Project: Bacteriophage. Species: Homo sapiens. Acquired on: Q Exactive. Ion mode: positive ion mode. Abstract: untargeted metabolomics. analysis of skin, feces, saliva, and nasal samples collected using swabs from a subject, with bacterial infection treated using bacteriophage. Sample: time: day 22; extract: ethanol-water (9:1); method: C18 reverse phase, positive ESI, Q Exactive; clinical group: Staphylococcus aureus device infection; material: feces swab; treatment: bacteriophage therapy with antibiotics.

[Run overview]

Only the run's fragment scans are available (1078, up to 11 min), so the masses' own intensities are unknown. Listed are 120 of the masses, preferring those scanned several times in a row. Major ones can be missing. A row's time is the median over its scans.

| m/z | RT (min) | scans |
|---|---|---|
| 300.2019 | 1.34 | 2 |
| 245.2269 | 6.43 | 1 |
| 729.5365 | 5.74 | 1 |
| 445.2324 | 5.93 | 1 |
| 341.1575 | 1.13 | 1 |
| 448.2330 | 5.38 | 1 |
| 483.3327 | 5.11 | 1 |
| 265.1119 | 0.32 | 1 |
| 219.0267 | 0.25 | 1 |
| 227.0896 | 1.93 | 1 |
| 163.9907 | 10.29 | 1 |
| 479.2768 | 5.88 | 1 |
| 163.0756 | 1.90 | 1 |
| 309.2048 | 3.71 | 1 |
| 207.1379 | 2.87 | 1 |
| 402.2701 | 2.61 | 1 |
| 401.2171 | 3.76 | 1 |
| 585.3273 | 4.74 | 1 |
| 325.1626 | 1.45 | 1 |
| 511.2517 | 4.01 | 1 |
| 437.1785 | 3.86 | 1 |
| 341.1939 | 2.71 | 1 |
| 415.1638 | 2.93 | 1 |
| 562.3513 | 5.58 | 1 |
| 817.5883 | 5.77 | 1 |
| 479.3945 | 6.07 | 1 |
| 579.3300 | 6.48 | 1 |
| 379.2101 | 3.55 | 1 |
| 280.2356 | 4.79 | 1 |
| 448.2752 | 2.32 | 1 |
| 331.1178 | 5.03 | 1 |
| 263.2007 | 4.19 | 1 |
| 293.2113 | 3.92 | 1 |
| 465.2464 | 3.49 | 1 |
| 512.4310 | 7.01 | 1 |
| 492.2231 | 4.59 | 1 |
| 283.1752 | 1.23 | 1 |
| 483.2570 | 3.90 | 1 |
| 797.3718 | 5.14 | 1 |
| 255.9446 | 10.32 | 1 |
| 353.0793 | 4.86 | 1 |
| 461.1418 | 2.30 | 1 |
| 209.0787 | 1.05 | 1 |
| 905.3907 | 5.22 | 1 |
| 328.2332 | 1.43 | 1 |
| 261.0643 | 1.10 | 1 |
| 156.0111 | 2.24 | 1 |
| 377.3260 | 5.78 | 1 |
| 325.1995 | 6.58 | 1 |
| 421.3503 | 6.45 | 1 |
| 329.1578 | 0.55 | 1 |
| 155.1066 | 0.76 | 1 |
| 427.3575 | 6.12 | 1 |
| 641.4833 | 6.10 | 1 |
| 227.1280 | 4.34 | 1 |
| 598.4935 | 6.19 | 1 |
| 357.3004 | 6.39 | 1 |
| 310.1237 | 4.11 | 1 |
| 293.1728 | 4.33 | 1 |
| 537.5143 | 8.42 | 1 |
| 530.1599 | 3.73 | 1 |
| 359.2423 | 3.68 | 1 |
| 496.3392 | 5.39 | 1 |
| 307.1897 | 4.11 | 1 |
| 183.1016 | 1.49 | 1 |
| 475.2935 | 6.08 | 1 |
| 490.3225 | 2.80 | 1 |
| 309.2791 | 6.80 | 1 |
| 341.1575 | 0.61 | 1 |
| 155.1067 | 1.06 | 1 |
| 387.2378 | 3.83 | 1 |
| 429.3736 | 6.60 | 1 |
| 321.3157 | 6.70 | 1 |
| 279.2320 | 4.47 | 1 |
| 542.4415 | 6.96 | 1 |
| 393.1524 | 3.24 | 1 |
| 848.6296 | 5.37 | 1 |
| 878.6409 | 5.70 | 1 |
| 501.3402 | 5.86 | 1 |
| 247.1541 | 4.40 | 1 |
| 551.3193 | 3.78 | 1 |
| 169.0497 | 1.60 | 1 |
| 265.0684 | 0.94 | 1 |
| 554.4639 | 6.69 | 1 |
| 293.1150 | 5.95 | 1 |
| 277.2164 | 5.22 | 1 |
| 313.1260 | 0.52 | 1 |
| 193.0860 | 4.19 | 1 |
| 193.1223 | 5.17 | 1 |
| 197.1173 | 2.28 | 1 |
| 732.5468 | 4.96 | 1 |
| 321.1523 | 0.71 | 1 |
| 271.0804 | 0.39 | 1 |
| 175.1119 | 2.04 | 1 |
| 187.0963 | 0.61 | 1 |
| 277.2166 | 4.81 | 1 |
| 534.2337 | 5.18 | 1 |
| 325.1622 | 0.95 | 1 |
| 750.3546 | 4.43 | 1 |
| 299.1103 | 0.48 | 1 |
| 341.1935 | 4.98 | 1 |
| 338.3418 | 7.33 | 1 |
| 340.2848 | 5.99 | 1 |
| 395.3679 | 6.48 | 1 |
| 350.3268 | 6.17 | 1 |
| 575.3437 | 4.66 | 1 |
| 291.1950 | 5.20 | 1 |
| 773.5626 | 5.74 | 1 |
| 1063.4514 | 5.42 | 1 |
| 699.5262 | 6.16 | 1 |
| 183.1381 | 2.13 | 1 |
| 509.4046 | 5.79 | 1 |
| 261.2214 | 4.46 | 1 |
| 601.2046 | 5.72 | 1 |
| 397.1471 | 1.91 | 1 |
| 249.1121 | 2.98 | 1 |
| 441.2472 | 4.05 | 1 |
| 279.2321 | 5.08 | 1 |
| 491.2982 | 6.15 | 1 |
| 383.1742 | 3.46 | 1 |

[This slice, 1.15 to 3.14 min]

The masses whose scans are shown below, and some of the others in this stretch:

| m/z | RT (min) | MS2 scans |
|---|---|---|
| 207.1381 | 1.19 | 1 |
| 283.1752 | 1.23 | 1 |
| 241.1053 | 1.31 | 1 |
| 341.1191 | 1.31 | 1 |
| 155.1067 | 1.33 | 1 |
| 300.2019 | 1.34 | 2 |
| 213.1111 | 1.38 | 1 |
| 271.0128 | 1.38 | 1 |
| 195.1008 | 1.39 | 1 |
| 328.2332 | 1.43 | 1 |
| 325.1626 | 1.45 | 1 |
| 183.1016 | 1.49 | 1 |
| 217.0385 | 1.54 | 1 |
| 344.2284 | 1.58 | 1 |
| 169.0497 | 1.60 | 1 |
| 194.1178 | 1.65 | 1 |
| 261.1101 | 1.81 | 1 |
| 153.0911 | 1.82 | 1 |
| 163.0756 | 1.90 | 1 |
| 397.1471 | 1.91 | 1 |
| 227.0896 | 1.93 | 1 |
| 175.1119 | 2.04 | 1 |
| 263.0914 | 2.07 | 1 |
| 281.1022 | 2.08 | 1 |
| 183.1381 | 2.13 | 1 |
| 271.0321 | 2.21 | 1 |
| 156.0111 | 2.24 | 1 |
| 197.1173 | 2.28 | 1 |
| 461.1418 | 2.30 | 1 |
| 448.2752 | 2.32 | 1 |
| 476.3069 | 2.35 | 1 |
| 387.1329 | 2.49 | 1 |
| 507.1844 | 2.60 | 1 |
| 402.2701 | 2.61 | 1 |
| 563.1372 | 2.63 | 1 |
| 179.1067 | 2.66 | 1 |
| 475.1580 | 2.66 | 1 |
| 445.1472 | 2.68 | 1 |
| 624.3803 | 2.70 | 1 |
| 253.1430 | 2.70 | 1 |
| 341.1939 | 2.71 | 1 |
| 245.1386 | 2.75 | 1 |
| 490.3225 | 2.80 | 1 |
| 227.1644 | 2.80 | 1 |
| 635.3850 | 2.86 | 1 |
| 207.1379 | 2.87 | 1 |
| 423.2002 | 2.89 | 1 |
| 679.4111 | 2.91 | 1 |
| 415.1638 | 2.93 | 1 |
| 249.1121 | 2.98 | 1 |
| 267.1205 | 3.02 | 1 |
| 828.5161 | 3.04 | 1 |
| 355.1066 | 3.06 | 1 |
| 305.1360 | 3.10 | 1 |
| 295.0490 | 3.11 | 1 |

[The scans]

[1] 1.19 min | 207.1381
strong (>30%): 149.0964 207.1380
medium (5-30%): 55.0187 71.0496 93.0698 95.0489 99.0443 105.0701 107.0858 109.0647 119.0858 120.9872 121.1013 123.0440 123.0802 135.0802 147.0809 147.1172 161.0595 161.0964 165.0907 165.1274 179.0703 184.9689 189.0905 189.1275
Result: The ion is C13H19O2+.
Peaks: 55.0187 C3H3O+; 71.0496 C4H7O+; 93.0698 C7H9+; 95.0489 C6H7O+; 99.0443 C5H7O2+; 105.0701 C8H9+; 107.0858 C8H11+; 109.0647 C7H9O+; 119.0858 C9H11+; 121.1013 C9H13+; 123.0440 C7H7O2+; 123.0802 C8H11O+; 135.0802 C9H11O+; 147.0809 C10H11O+; 147.1172 C11H15+; 149.0964 C10H13O+; 161.0964 C11H13O+; 165.0907 C10H13O2+; 165.1274 C11H17O+; 189.1275 C13H17O+; 207.1380 precursor

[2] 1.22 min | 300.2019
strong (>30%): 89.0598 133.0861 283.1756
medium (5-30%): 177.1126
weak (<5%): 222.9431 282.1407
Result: [M+NH4]+ of C12H26O7: Hexaethylene glycol, OCCOCCOCCOCCOCCOCCO. Class: Organooxygen compounds.
Peaks: 89.0598 C4H9O2+; 133.0861 C6H13O3+; 283.1756 C12H27O7+
Candidates for C12H26O7 [M+NH4]+, with the chance of each: Hexaethylene glycol, OCCOCCOCCOCCOCCOCCO: 0.93; not listed: 0.07

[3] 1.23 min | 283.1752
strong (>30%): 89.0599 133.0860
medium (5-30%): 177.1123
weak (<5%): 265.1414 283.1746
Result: Putatively Hexaethylene glycol (C12H26O7, [M+H]+): OCCOCCOCCOCCOCCOCCO.
Peaks: 89.0599 C4H9O2+; 133.0860 C6H13O3+; 177.1123 C8H17O4+; 283.1746 precursor

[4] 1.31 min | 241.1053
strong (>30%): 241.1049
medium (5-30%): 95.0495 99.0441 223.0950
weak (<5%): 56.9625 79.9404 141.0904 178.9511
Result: C10H18NaO5+; most likely C10H18O5 as [M+Na]+. No structure assigned. A better scan would help confirm this.
Peaks: 95.0495 C6H7O+; 99.0441 C5H7O2+; 141.0904 C8H13O2+; 223.0950 C10H16NaO4+; 241.1049 precursor

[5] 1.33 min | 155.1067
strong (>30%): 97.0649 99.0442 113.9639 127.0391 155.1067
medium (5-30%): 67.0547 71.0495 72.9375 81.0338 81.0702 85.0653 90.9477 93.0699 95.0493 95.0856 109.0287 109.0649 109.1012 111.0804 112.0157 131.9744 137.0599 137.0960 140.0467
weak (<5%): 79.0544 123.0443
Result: C9H15O2+; most likely C9H14O2 as [M+H]+. No structure assigned.
Peaks: 67.0547 C5H7+; 71.0495 C4H7O+; 79.0544 C6H7+; 81.0338 C5H5O+; 81.0702 C6H9+; 85.0653 C5H9O+; 93.0699 C7H9+; 95.0493 C6H7O+; 95.0856 C7H11+; 97.0649 C6H9O+; 99.0442 C5H7O2+; 109.0649 C7H9O+; 109.1012 C8H13+; 111.0804 C7H11O+; 137.0960 C9H13O+; 155.1067 precursor

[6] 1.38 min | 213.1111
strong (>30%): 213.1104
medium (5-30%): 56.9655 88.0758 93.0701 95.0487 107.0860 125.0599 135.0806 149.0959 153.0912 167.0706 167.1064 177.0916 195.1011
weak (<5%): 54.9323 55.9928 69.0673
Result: Precursor loses H2O to 195.1011, CH2O2 to 167.1064, CH2O2 + H2O to 149.0959. Small ions: 167.0706 C9H11O3+, 153.0912 C9H13O2+, 149.0959 C10H13O+, 135.0806 C9H11O+, 125.0599 C7H9O2+, 107.0860 C8H11+, 93.0701 C7H9+, 88.0758 C4H10NO+.

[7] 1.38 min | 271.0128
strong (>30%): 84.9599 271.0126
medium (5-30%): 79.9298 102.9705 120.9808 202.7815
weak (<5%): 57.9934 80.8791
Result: Likely inorganic or metal-containing ion.

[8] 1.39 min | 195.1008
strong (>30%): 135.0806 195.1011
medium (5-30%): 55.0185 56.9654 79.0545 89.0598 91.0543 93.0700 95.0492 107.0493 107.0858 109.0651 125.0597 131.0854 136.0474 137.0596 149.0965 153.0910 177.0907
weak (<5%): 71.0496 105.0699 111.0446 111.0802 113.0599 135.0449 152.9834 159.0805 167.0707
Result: C11H15O3+; most likely C11H14O3 as [M+H]+. No structure assigned.
Peaks: 55.0185 C3H3O+; 71.0496 C4H7O+; 79.0545 C6H7+; 91.0543 C7H7+; 93.0700 C7H9+; 95.0492 C6H7O+; 105.0699 C8H9+; 107.0493 C7H7O+; 107.0858 C8H11+; 109.0651 C7H9O+; 111.0446 C6H7O2+; 111.0802 C7H11O+; 113.0599 C6H9O2+; 125.0597 C7H9O2+; 131.0854 C10H11+; 135.0449 C8H7O2+; 135.0806 C9H11O+; 137.0596 C8H9O2+; 149.0965 C10H13O+; 153.0910 C9H13O2+; 159.0805 C11H11O+; 167.0707 C9H11O3+; 177.0907 C11H13O2+; 195.1011 precursor

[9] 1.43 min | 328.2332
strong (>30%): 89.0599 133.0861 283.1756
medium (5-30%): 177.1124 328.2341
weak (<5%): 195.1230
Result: Tentatively CCOCCOCCOCCOCCOCCOCCO (C14H30O7, [M+NH4]+). Class: Organooxygen compounds.
Peaks: 89.0599 C4H9O2+; 133.0861 C6H13O3+; 177.1124 C8H17O4+; 195.1230 C8H19O5+; 283.1756 C12H27O7+; 328.2341 precursor
Candidates for C14H30O7 [M+NH4]+, with the chance of each: CCOCCOCCOCCOCCOCCOCCO: 0.63; not listed: 0.37

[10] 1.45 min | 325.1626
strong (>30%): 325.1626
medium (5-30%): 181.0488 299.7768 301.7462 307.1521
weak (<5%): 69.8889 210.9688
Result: Tentative composition C15H26NaO6+. A better scan would help confirm this.

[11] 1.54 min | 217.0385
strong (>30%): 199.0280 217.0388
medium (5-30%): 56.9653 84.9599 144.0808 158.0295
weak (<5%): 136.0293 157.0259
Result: Precursor loses H2O to 199.0280.

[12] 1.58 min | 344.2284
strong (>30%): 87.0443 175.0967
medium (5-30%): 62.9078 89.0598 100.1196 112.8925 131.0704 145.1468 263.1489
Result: Tentatively heptaethylene glycol, OCCOCCOCCOCCOCCOCCOCCO (C14H30O8, [M+NH4]+).
Peaks: 87.0443 C4H7O2+; 89.0598 C4H9O2+; 131.0704 C6H11O3+; 175.0967 C8H15O4+; 263.1489 C12H23O6+
Candidates for C14H30O8 [M+NH4]+, with the chance of each: heptaethylene glycol, OCCOCCOCCOCCOCCOCCOCCO: 0.66; not listed: 0.34

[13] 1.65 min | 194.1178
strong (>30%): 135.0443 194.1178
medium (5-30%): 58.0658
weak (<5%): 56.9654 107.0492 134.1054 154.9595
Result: C11H16NO2+; most likely C11H16NO2 as [M]+. No structure assigned.
Peaks: 58.0658 C3H8N+; 107.0492 C7H7O+; 135.0443 C8H7O2+; 194.1178 precursor
Candidates for C11H16NO2 [M]+, with the chance of each: (4-carboxyphenyl)methyl-trimethylazanium, C[N+](C)(C)Cc1ccc(C(=O)O)cc1: 0.51; (3-carboxyphenyl)methyl-trimethylazanium, C[N+](C)(C)Cc1cccc(C(=O)O)c1: 0.06; not listed: 0.43

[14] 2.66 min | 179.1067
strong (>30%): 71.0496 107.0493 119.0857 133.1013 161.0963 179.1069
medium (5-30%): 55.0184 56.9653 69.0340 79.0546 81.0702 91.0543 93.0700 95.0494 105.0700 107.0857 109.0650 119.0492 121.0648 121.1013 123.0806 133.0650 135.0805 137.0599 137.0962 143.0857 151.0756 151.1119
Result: The ion is C11H15O2+.
Peaks: 55.0184 C3H3O+; 69.0340 C4H5O+; 71.0496 C4H7O+; 79.0546 C6H7+; 81.0702 C6H9+; 91.0543 C7H7+; 93.0700 C7H9+; 95.0494 C6H7O+; 105.0700 C8H9+; 107.0493 C7H7O+; 107.0857 C8H11+; 109.0650 C7H9O+; 119.0492 C8H7O+; 119.0857 C9H11+; 121.0648 C8H9O+; 121.1013 C9H13+; 123.0806 C8H11O+; 133.0650 C9H9O+; 133.1013 C10H13+; 135.0805 C9H11O+; 137.0599 C8H9O2+; 137.0962 C9H13O+; 143.0857 C11H11+; 151.0756 C9H11O2+; 151.1119 C10H15O+; 161.0963 C11H13O+; 179.1069 precursor

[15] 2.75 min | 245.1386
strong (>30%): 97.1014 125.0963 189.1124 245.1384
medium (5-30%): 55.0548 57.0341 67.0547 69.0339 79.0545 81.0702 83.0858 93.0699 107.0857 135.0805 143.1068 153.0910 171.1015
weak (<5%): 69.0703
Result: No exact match. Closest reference: Diethyl 2-methyl-3-oxosuccinate, CCOC(=O)C(=O)C(C)C(=O)OCC ([M+H]+ 203.0914), shifted by +42.0470 (+C3H6). (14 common, 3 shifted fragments) That gives C12H20O5 ([M+H]+). The scaffold is a hypothesis.
Peaks: 55.0548 C4H7+; 57.0341 C3H5O+; 67.0547 C5H7+; 69.0339 C4H5O+; 69.0703 C5H9+; 79.0545 C6H7+; 81.0702 C6H9+; 83.0858 C6H11+; 93.0699 C7H9+; 97.1014 C7H13+; 107.0857 C8H11+; 125.0963 C8H13O+; 135.0805 C9H11O+; 153.0910 C9H13O2+; 171.1015 C9H15O3+; 189.1124 C9H17O4+; 245.1384 precursor

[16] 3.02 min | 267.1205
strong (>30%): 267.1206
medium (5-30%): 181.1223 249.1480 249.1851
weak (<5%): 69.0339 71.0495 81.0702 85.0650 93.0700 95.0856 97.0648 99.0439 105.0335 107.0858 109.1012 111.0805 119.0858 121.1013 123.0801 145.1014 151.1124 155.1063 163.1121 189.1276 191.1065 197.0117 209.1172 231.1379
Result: C12H20NaO5+; most likely C12H20O5 as [M+Na]+. No structure assigned. A better scan would help confirm this.
Peaks: 69.0339 C4H5O+; 71.0495 C4H7O+; 81.0702 C6H9+; 85.0650 C5H9O+; 93.0700 C7H9+; 95.0856 C7H11+; 97.0648 C6H9O+; 99.0439 C5H7O2+; 105.0335 C7H5O+; 107.0858 C8H11+; 109.1012 C8H13+; 111.0805 C7H11O+; 119.0858 C9H11+; 121.1013 C9H13+; 123.0801 C8H11O+; 145.1014 C11H13+; 151.1124 C10H15O+; 155.1063 C9H15O2+; 163.1121 C11H15O+; 181.1223 C11H17O2+; 191.1065 C12H15O2+; 209.1172 C12H17O3+; 267.1206 precursor

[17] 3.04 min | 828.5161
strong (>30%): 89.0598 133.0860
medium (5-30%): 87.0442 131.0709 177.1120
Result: [M+NH4]+ of C36H74O19, probably OCCOCCOCCOCCOCCOCCOCCOCCOCCOCCOCCOCCOCCOCCOCCOCCOCCOCCO. Class: Organooxygen compounds.
Peaks: 87.0442 C4H7O2+; 89.0598 C4H9O2+; 131.0709 C6H11O3+; 133.0860 C6H13O3+; 177.1120 C8H17O4+
Candidates for C36H74O19 [M+NH4]+, with the chance of each: OCCOCCOCCOCCOCCOCCOCCOCCOCCOCCOCCOCCOCCOCCOCCOCCOCCOCCO: 0.70; not listed: 0.30

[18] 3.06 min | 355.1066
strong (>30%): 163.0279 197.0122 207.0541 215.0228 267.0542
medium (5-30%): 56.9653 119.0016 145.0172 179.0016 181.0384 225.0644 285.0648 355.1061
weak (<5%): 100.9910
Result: Likely metal adduct ion.

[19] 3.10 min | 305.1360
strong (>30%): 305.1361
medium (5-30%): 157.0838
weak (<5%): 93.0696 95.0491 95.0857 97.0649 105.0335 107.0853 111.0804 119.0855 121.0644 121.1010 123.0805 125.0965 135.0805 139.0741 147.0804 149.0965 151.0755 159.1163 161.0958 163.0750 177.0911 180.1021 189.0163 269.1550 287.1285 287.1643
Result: C15H22NaO5+; most likely C15H22O5 as [M+Na]+. No structure assigned.
Peaks: 93.0696 C7H9+; 95.0491 C6H7O+; 95.0857 C7H11+; 97.0649 C6H9O+; 105.0335 C7H5O+; 107.0853 C8H11+; 111.0804 C7H11O+; 119.0855 C9H11+; 121.0644 C8H9O+; 121.1010 C9H13+; 123.0805 C8H11O+; 125.0965 C8H13O+; 135.0805 C9H11O+; 147.0804 C10H11O+; 149.0965 C10H13O+; 151.0755 C9H11O2+; 157.0838 C6H14NaO3+; 159.1163 C12H15+; 161.0958 C11H13O+; 163.0750 C10H11O2+; 177.0911 C11H13O2+; 189.0163 C8H6NaO4+; 305.1361 precursor

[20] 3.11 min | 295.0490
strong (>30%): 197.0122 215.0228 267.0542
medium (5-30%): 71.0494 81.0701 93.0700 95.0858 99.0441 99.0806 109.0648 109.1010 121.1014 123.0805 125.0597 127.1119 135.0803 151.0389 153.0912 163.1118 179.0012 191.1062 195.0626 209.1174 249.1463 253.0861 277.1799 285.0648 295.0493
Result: Likely metal adduct ion. A better scan would help confirm this.

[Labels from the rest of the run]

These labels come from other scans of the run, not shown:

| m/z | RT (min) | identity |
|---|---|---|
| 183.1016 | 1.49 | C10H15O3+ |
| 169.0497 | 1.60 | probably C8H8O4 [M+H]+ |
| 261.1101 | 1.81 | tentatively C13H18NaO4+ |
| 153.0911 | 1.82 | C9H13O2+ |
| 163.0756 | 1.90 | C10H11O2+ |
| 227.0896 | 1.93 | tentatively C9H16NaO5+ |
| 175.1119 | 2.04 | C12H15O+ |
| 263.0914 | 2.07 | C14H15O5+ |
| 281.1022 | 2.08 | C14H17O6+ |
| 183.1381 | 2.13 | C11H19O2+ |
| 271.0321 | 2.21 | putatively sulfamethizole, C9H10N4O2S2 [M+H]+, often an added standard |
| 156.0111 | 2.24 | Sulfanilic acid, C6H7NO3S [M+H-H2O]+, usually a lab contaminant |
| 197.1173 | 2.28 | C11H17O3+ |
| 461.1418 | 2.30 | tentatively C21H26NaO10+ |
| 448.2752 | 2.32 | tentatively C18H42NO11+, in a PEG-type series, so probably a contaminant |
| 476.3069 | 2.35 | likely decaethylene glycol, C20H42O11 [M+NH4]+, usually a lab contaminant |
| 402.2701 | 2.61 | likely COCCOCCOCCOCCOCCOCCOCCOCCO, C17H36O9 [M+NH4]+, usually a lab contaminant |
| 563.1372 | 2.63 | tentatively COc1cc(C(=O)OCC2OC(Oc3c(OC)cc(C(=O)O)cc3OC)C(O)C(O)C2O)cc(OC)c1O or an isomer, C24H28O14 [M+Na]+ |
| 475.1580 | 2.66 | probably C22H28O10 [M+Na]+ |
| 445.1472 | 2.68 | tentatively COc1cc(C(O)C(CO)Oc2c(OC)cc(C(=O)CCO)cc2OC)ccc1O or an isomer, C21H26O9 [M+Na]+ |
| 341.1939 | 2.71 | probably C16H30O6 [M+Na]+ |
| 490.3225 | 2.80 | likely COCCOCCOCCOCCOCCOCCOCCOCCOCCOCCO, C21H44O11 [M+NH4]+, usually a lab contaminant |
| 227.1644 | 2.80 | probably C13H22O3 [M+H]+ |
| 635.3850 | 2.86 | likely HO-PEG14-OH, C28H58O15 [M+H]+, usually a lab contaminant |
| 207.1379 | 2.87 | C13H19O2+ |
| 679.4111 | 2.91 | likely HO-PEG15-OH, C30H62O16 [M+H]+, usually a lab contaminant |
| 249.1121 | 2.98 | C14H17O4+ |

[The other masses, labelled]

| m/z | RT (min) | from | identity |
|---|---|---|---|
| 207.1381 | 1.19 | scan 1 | C13H19O2+ |
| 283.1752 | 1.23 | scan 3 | putatively Hexaethylene glycol, C12H26O7 [M+H]+, usually a lab contaminant |
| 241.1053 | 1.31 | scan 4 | probably C10H18O5 [M+Na]+ |
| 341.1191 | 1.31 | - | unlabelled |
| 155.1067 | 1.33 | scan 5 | probably C9H14O2 [M+H]+ |
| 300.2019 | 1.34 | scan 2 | Hexaethylene glycol, C12H26O7 [M+NH4]+, usually a lab contaminant |
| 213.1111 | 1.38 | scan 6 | unlabelled |
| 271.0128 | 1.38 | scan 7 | probably an inorganic or metal-containing ion |
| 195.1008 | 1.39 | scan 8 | probably C11H14O3 [M+H]+ |
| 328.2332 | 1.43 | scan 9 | tentatively CCOCCOCCOCCOCCOCCOCCO, C14H30O7 [M+NH4]+, usually a lab contaminant |
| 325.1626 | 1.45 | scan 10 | tentatively C15H26NaO6+ |
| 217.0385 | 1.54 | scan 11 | unlabelled |
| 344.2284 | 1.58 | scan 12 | tentatively heptaethylene glycol, C14H30O8 [M+NH4]+, usually a lab contaminant |
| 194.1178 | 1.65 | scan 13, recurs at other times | probably C11H16NO2 [M]+ (perhaps background, or a peak's tail) |
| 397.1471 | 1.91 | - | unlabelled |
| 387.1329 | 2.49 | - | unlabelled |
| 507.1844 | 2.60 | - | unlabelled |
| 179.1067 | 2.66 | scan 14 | C11H15O2+ |
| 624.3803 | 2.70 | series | probably a PEG-type polymer or detergent, in a series with steps of C2H4O |
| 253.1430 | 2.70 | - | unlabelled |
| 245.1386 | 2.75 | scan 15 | probably C12H20O5 [M+H]+ |
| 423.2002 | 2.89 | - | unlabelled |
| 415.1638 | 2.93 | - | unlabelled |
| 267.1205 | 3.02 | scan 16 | probably C12H20O5 [M+Na]+ |
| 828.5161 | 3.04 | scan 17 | likely OCCOCCOCCOCCOCCOCCOCCOCCOCCOCCOCCOCCOCCOCCOCCOCCOCCOCCO, C36H74O19 [M+NH4]+, usually a lab contaminant |
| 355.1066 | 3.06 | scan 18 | probably a metal adduct ion |
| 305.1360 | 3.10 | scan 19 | probably C15H22O5 [M+Na]+ |
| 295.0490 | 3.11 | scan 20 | probably a metal adduct ion |